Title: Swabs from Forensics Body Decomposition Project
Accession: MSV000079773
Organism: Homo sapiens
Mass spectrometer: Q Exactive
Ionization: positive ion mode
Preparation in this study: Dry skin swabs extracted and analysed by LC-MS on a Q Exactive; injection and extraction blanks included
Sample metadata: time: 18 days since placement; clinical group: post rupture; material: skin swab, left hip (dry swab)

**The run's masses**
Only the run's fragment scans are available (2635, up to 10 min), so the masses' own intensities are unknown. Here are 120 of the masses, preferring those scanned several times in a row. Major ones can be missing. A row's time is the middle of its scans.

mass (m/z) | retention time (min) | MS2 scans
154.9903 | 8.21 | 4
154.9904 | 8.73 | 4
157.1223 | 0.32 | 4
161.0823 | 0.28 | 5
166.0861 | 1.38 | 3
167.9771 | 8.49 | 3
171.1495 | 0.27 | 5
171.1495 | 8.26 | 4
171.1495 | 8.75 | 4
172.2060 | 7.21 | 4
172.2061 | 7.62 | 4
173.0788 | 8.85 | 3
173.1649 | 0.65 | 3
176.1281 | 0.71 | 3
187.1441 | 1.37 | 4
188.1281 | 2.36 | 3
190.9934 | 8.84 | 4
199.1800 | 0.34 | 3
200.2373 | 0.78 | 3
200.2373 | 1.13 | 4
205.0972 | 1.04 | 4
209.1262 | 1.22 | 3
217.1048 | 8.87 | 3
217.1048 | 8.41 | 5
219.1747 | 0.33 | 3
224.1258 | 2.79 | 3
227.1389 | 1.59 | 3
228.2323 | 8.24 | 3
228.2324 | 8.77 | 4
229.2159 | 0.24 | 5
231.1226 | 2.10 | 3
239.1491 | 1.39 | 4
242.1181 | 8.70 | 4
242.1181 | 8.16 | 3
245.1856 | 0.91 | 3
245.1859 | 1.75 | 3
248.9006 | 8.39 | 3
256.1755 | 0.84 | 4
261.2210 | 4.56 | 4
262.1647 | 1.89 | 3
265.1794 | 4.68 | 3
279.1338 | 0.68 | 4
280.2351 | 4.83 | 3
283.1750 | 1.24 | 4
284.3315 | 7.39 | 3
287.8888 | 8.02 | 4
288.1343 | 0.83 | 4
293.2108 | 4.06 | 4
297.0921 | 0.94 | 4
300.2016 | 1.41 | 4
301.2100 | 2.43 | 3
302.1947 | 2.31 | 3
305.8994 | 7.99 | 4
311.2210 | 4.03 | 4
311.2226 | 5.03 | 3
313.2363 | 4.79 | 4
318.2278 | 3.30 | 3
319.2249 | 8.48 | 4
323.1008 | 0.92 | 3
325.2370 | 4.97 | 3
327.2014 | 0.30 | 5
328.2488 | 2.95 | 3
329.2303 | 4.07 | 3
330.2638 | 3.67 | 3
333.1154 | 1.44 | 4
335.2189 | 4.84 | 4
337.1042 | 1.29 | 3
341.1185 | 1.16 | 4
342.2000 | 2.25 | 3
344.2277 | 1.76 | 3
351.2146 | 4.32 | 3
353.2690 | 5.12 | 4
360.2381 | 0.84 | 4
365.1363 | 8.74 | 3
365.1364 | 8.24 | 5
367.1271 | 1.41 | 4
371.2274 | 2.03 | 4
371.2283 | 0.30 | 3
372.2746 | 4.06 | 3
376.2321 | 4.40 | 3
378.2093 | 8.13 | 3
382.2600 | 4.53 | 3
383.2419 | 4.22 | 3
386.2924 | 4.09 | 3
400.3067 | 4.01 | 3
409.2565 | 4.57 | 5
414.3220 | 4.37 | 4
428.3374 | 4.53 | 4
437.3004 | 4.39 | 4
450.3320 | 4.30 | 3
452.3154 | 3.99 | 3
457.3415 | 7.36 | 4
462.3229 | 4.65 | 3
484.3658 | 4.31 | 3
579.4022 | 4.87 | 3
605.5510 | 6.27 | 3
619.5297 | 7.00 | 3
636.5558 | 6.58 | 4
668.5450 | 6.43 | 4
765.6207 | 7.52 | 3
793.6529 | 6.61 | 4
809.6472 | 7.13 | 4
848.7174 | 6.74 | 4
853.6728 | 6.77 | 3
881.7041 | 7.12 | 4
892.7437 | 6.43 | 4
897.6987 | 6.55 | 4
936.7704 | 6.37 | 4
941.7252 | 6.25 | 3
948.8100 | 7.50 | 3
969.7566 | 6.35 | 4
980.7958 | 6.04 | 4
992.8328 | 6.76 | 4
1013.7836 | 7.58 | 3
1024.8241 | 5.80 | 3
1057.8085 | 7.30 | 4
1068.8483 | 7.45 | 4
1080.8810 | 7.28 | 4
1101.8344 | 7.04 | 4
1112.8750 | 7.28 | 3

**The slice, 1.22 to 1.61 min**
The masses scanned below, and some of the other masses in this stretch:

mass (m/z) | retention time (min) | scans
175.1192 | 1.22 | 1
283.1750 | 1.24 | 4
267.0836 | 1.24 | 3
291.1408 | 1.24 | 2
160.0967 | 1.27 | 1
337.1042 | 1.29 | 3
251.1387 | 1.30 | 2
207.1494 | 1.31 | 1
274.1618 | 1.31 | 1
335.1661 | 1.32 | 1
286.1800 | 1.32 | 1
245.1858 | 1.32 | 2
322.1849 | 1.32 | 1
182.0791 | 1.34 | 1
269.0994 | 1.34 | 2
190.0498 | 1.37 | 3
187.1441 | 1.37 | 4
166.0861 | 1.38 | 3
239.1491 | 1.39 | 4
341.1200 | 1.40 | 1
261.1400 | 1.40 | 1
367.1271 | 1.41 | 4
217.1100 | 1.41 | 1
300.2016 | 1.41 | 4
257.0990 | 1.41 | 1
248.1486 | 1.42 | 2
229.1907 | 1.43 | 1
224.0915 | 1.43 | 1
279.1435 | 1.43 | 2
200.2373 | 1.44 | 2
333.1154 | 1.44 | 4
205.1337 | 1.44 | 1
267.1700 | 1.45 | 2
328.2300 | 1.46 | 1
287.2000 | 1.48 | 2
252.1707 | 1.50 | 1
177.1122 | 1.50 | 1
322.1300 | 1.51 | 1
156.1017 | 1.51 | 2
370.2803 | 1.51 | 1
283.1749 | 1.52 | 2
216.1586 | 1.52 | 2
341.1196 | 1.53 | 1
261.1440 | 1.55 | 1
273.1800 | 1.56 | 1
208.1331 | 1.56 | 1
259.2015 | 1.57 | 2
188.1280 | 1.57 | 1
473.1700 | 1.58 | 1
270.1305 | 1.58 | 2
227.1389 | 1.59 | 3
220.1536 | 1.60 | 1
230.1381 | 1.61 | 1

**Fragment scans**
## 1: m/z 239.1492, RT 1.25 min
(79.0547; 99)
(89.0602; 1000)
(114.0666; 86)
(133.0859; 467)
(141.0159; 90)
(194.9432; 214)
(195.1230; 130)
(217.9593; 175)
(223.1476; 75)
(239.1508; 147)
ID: [M+H]+ of C10H22O6; probably pentaethylene glycol, OCCOCCOCCOCCOCCO or a near isomer. Confidence 0.75. Likely class: Organooxygen compounds.
Ranked candidates for C10H22O6 [M+H]+: pentaethylene glycol, OCCOCCOCCOCCOCCO (0.48); something else (0.52)

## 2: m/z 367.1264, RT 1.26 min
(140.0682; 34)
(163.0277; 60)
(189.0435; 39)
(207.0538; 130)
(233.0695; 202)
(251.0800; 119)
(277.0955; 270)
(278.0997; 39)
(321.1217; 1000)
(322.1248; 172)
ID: Precursor loses CH2O2 to 321.1217. Candidate ion formulas, none certain: C18H20N2NaO5+ 0.18.

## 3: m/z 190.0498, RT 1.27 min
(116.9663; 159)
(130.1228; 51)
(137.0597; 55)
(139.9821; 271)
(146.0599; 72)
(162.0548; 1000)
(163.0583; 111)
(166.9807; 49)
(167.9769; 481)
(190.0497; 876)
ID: Precursor loses CO to 162.0548. [M+H]+ of C10H7NO3, probably Kynurenic acid, O=C(O)c1cc(=O)c2ccccc2[nH]1.

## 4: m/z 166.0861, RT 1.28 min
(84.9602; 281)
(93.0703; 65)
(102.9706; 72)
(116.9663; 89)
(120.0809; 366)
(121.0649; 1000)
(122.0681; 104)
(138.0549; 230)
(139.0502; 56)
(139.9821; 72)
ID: Precursor loses C2H4 to 138.0549, CH3NO to 121.0649, CH2O2 to 120.0809. C9H12NO2+; most likely C9H11NO2 as [M+H]+. No structure assigned. Confidence 0.80.
Ranked candidates for C9H11NO2 [M+H]+: Phenylalanine, NC(Cc1ccccc1)C(=O)O (0.27); N-Formyltyramine, O=CNCCc1ccc(O)cc1 (0.03); something else (0.70)

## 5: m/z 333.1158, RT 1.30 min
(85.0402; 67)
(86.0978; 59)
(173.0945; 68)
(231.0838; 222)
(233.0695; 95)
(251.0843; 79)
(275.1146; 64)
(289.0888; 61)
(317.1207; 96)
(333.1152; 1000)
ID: Likely metal adduct ion. Confidence 0.55.

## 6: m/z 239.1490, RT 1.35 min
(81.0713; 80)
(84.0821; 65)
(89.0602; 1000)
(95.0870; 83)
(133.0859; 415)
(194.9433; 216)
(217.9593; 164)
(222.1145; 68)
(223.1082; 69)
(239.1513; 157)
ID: [M+H]+ of C10H22O6; probably pentaethylene glycol, OCCOCCOCCOCCOCCO or a near isomer. Confidence 0.75.
Ranked candidates for C10H22O6 [M+H]+: pentaethylene glycol, OCCOCCOCCOCCOCCO (0.48); something else (0.52)

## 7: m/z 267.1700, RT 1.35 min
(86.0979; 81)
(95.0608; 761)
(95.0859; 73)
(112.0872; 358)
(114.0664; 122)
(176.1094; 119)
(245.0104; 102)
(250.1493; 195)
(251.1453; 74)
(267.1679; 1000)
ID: Fragments with one fitting formula: 95.0859 C7H11+, 95.0608 C5H7N2+.

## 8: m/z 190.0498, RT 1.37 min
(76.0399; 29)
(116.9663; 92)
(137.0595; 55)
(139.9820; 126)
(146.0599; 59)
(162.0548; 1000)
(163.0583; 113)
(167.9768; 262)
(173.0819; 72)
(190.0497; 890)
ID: Precursor loses CO to 162.0548. [M+H]+ of C10H7NO3, probably Kynurenic acid, O=C(O)c1cc(=O)c2ccccc2[nH]1. Confidence 0.75. Likely class: Quinolines and derivatives.
Ranked candidates for C10H7NO3 [M+H]+: Kynurenic acid, O=C(O)c1cc(=O)c2ccccc2[nH]1 (0.75); something else (0.25)

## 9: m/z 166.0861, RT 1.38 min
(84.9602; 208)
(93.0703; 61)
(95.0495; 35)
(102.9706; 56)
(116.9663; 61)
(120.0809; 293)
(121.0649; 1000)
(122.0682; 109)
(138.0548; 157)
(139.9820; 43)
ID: Precursor loses C2H4 to 138.0548, CH3NO to 121.0649, CH2O2 to 120.0809. C9H12NO2+; most likely C9H11NO2 as [M+H]+. No structure assigned. Confidence 0.80.
Ranked candidates for C9H11NO2 [M+H]+: Phenylalanine, NC(Cc1ccccc1)C(=O)O (0.27); N-Formyltyramine, O=CNCCc1ccc(O)cc1 (0.03); something else (0.70)

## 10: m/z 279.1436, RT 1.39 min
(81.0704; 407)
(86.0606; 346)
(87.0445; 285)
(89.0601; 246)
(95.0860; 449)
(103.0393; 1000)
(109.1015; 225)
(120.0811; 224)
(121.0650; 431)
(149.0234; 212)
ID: Fragments with one fitting formula: 103.0393 C4H7O3+, 95.0860 C7H11+, 87.0445 C4H7O2+, 86.0606 C4H8NO+, 81.0704 C6H9+.

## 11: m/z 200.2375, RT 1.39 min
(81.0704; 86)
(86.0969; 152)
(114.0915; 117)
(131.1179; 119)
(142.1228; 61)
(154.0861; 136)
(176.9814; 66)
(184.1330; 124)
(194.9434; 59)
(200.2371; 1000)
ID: Likely inorganic or metal-containing ion. This scan alone may not settle the call. Confidence 0.78.

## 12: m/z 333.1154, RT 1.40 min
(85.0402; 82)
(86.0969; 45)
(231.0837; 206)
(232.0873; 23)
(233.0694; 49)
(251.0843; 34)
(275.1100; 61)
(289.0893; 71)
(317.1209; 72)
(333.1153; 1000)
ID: Likely metal adduct ion. Confidence 0.55.

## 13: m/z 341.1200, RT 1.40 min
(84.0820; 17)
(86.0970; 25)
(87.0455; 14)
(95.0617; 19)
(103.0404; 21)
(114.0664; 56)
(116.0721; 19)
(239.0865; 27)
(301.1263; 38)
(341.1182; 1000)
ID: Fragments with one fitting formula: 114.0664 C4H8N3O+, 86.0970 C5H12N+. Commonly read as 86.0970 (leucine or isoleucine immonium), though other structures fit.

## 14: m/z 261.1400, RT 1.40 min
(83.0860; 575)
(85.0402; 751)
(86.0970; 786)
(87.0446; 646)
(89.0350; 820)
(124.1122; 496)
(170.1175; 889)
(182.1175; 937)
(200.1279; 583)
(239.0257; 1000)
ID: Fragments with one fitting formula: 124.1122 C8H14N+, 86.0970 C5H12N+, 85.0402 C3H5N2O+, 83.0860 C6H11+. Commonly read as 86.0970 (leucine or isoleucine immonium), though other structures fit.

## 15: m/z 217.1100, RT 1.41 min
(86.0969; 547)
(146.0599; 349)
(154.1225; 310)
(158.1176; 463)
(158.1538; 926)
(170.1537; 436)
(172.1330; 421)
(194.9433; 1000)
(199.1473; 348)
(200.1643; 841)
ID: Fragments with one fitting formula: 86.0969 C5H12N+. Commonly read as 86.0969 (leucine or isoleucine immonium), though other structures fit.

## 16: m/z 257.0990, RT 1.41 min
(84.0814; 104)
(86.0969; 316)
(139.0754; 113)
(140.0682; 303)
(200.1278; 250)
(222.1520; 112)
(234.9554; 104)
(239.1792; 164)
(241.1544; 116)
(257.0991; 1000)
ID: Unassigned.

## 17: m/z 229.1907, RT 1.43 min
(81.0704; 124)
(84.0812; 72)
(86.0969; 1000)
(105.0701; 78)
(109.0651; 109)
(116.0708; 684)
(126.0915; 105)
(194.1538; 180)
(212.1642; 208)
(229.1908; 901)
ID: C12H25N2O2+; most likely C12H24N2O2 as [M+H]+. No structure assigned. Confidence 0.78.

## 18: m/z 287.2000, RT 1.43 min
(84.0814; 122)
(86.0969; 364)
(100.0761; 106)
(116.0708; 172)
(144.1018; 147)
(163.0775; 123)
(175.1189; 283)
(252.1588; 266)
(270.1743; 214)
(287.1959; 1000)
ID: Precursor loses NH3 to 270.1743. Fragments with one fitting formula: 86.0969 C5H12N+, 84.0814 C5H10N+. Commonly read as 86.0969 (leucine or isoleucine immonium), 84.0814 (lysine or pipecolate immonium), though other structures fit.

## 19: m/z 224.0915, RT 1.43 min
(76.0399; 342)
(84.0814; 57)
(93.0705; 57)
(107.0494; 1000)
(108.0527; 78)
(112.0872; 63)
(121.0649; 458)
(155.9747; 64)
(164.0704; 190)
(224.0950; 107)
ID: Precursor loses C2H4O2 to 164.0704. Tentatively 2-[3-(4-hydroxyphenyl)propanoylamino]acetic acid, O=C(O)CNC(=O)CCc1ccc(O)cc1 (C11H13NO4, [M+H]+). Confidence 0.53.
Ranked candidates for C11H13NO4 [M+H]+: 2-[3-(4-hydroxyphenyl)propanoylamino]acetic acid, O=C(O)CNC(=O)CCc1ccc(O)cc1 (0.53); something else (0.47)

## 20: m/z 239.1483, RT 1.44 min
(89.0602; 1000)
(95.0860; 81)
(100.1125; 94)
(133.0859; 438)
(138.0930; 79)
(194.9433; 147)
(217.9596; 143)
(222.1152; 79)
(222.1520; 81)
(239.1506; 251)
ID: Tentatively pentaethylene glycol, OCCOCCOCCOCCOCCO (C10H22O6, [M+H]+). Confidence 0.52.
Ranked candidates for C10H22O6 [M+H]+: pentaethylene glycol, OCCOCCOCCOCCOCCO (0.52); something else (0.48)

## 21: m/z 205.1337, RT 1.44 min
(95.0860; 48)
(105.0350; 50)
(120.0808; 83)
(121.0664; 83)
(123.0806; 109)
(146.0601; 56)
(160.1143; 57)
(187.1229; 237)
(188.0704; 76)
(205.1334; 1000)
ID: Precursor loses H2O to 187.1229, C3H9N to 146.0601. Ion formula probably C12H17N2O+. Confidence 0.84.

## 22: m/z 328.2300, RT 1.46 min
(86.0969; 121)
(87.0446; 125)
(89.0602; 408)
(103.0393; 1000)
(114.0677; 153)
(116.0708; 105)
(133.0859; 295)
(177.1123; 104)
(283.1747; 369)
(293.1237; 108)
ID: Fragments with one fitting formula: 116.0708 C5H10NO2+, 103.0393 C4H7O3+, 89.0602 C4H9O2+, 87.0446 C4H7O2+, 86.0969 C5H12N+. Commonly read as 89.0602 (polyethylene glycol unit), though other structures fit.

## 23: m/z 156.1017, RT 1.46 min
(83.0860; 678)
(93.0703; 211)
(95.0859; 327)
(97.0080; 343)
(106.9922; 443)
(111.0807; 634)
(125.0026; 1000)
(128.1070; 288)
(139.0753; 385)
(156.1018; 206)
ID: Precursor loses NH3 to 139.0753, CO to 128.1070, CH3NO to 111.0807. The ion is C8H14NO2+. Confidence 1.00.

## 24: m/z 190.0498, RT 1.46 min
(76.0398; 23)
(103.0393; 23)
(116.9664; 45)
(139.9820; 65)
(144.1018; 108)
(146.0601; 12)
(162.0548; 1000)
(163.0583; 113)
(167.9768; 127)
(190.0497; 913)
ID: Precursor loses CO to 162.0548. [M+H]+ of C10H7NO3, probably Kynurenic acid, O=C(O)c1cc(=O)c2ccccc2[nH]1. Confidence 0.76. Likely class: Quinolines and derivatives.
Ranked candidates for C10H7NO3 [M+H]+: Kynurenic acid, O=C(O)c1cc(=O)c2ccccc2[nH]1 (0.76); something else (0.24)

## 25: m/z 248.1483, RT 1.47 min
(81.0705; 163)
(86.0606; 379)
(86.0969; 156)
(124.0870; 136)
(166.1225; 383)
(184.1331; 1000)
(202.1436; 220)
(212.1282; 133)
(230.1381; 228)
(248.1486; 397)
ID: C11H22NO5+; most likely C11H21NO5 as [M+H]+. No structure assigned. Confidence 0.96. Likely class: Carboxylic acids and derivatives.

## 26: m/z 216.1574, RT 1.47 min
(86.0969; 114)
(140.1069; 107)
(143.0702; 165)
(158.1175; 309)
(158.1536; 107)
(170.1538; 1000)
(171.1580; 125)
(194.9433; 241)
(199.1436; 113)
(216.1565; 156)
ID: C11H22NO3+; most likely C11H21NO3 as [M+H]+. No structure assigned. Confidence 0.82.

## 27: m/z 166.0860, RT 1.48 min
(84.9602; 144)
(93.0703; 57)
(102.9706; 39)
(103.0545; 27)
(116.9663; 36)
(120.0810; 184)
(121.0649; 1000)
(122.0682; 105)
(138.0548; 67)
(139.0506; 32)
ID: Precursor loses CH3NO to 121.0649, CH2O2 to 120.0810. C9H12NO2+; most likely C9H11NO2 as [M+H]+. No structure assigned. Confidence 0.80.
Ranked candidates for C9H11NO2 [M+H]+: Phenylalanine, NC(Cc1ccccc1)C(=O)O (0.27); N-Formyltyramine, O=CNCCc1ccc(O)cc1 (0.03); something else (0.70)

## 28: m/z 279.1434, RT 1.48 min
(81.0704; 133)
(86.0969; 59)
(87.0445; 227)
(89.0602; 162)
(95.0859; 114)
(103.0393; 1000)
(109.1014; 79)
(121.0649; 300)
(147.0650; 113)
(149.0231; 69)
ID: C12H23O7+; most likely C12H22O7 as [M+H]+. No structure assigned. Confidence 0.79.
Ranked candidates for C12H22O7 [M+H]+: 1,4,7,10,13,16-hexaoxacyclooctadecan-2-one, O=C1COCCOCCOCCOCCOCCO1 (0.28); something else (0.72)

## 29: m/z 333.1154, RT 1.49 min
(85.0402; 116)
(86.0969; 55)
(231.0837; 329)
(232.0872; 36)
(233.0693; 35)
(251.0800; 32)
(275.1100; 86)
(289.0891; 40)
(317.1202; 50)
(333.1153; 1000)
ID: Likely metal adduct ion. Confidence 0.55.

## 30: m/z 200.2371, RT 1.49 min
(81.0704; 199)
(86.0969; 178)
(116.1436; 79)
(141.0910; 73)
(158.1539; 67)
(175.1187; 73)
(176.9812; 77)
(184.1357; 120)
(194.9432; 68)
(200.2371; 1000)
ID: Likely inorganic or metal-containing ion. This scan alone may not settle the call. Confidence 0.78.

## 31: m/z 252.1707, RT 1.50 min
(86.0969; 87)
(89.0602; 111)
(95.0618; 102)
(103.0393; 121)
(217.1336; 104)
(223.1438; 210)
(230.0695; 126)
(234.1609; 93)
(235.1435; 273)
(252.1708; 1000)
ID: Precursor loses H2O to 234.1609, H2O + NH3 to 217.1336. Fragments with one fitting formula: 89.0602 C4H9O2+, 86.0969 C5H12N+. Commonly read as 89.0602 (polyethylene glycol unit), 86.0969 (leucine or isoleucine immonium), though other structures fit.

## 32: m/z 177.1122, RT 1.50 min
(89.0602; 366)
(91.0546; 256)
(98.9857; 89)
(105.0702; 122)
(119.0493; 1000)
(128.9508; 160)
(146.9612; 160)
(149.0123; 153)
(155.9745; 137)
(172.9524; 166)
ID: C8H17O4+; most likely C8H16O4 as [M+H]+. No structure assigned. Much of the strong signal is not assigned to this ion.

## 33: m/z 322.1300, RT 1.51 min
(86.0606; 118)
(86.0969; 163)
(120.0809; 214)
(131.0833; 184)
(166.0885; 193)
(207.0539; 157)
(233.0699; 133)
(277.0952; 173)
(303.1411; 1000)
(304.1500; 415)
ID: Fragments with one fitting formula: 120.0809 C8H10N+, 86.0969 C5H12N+, 86.0606 C4H8NO+. Commonly read as 120.0809 (phenylalanine immonium), 86.0969 (leucine or isoleucine immonium), though other structures fit.

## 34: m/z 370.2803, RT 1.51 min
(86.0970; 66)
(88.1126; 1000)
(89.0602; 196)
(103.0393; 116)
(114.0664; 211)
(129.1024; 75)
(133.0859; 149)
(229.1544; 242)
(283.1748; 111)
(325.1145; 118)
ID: Fragments with one fitting formula: 129.1024 C6H13N2O+, 114.0664 C4H8N3O+, 103.0393 C4H7O3+, 89.0602 C4H9O2+, 88.1126 C5H14N+. Commonly read as 89.0602 (polyethylene glycol unit), though other structures fit.

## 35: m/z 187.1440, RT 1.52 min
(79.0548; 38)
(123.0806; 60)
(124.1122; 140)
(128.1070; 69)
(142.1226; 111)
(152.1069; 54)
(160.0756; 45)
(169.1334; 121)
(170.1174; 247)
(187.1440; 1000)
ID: Ion formula probably C9H19N2O2+. Confidence 0.81.

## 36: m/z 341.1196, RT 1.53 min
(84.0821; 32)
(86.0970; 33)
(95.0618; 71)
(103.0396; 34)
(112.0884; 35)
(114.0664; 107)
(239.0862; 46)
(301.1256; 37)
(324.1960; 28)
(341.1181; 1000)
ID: Fragments with one fitting formula: 114.0664 C4H8N3O+, 103.0396 C4H7O3+, 86.0970 C5H12N+. Commonly read as 86.0970 (leucine or isoleucine immonium), though other structures fit.

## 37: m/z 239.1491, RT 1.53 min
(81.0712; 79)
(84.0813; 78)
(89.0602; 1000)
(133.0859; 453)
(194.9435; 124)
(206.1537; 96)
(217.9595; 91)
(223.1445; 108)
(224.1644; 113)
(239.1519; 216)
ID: C10H23O6+; most likely C10H22O6 as [M+H]+. No structure assigned. Confidence 0.86.
Ranked candidates for C10H22O6 [M+H]+: pentaethylene glycol, OCCOCCOCCOCCOCCO (0.43); something else (0.57)

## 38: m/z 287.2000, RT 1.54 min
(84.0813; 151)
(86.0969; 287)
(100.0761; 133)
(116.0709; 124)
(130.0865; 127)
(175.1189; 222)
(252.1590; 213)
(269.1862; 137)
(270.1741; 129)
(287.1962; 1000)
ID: Precursor loses NH3 to 270.1741. Fragments with one fitting formula: 86.0969 C5H12N+, 84.0813 C5H10N+. Commonly read as 86.0969 (leucine or isoleucine immonium), 84.0813 (lysine or pipecolate immonium), though other structures fit.

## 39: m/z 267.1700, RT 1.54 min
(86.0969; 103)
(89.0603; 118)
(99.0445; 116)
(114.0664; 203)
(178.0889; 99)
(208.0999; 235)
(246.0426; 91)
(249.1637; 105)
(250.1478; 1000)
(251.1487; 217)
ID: Fragments with one fitting formula: 99.0445 C5H7O2+, 89.0603 C4H9O2+, 86.0969 C5H12N+.

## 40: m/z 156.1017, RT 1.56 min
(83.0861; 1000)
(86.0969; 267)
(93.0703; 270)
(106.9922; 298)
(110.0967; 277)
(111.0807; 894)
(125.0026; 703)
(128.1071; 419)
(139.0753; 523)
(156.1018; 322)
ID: The ion is C8H14NO2+. Confidence 1.00.

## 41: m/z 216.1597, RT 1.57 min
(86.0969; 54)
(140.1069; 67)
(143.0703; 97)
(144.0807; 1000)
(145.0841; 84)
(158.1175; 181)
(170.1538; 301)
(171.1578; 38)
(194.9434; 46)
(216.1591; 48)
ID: Precursor loses CH2O2 to 170.1538. C11H22NO3+; most likely C11H21NO3 as [M+H]+. No structure assigned. Much of the strong signal is not assigned to this ion.

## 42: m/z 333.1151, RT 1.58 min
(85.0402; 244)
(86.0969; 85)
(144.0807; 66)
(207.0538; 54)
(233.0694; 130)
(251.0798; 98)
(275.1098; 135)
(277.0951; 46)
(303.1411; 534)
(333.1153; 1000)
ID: Probably not a sample metabolite as such: calcium adduct ion, CaC12H25N2O4S+. Confidence 0.54.

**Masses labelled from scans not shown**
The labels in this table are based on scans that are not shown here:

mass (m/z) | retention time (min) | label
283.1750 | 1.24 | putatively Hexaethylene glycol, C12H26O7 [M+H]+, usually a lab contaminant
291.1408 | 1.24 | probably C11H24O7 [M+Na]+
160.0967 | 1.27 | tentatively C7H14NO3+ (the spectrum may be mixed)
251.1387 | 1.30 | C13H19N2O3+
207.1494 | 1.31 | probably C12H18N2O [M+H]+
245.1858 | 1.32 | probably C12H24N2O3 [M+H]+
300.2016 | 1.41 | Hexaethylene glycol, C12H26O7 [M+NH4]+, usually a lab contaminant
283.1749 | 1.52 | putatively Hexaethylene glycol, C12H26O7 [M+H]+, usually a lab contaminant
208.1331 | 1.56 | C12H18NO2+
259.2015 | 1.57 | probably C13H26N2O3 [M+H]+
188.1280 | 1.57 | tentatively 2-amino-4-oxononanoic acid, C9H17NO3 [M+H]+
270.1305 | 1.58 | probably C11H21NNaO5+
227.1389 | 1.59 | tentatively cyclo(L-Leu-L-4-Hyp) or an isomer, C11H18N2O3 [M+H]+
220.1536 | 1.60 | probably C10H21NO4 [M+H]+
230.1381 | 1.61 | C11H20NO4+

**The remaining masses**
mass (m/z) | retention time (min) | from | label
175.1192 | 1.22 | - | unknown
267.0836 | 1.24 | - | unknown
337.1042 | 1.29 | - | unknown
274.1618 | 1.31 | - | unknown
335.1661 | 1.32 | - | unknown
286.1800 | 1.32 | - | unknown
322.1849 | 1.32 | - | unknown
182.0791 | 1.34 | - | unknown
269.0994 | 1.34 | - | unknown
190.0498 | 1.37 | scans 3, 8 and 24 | likely Kynurenic acid, C10H7NO3 [M+H]+
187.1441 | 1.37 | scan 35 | tentatively C9H19N2O2+
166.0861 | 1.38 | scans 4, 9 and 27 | probably C9H11NO2 [M+H]+
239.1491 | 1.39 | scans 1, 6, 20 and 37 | likely pentaethylene glycol or an isomer, C10H22O6 [M+H]+, usually a lab contaminant
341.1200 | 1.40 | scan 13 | unknown
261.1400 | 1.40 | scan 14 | unknown
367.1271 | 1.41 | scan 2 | unknown
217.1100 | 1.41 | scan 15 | unknown
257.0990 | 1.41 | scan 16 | unknown
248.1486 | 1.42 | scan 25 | probably C11H21NO5 [M+H]+
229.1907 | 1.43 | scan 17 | probably C12H24N2O2 [M+H]+
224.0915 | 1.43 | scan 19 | tentatively 2-[3-(4-hydroxyphenyl)propanoylamino]acetic acid, C11H13NO4 [M+H]+
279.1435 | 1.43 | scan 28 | probably C12H22O7 [M+H]+
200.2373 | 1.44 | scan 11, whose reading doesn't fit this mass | unknown
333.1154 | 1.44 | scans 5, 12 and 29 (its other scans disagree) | probably a metal adduct ion
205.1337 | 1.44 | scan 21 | tentatively C12H17N2O+
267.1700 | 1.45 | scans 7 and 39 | unknown
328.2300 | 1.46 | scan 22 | unknown
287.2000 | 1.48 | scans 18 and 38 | unknown
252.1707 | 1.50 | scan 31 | unknown
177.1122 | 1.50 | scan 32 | probably C8H16O4 [M+H]+ (the spectrum may be mixed)
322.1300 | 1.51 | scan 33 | unknown
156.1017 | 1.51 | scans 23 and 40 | C8H14NO2+
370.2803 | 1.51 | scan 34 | unknown
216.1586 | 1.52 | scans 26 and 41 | probably C11H21NO3 [M+H]+
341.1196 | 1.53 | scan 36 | unknown
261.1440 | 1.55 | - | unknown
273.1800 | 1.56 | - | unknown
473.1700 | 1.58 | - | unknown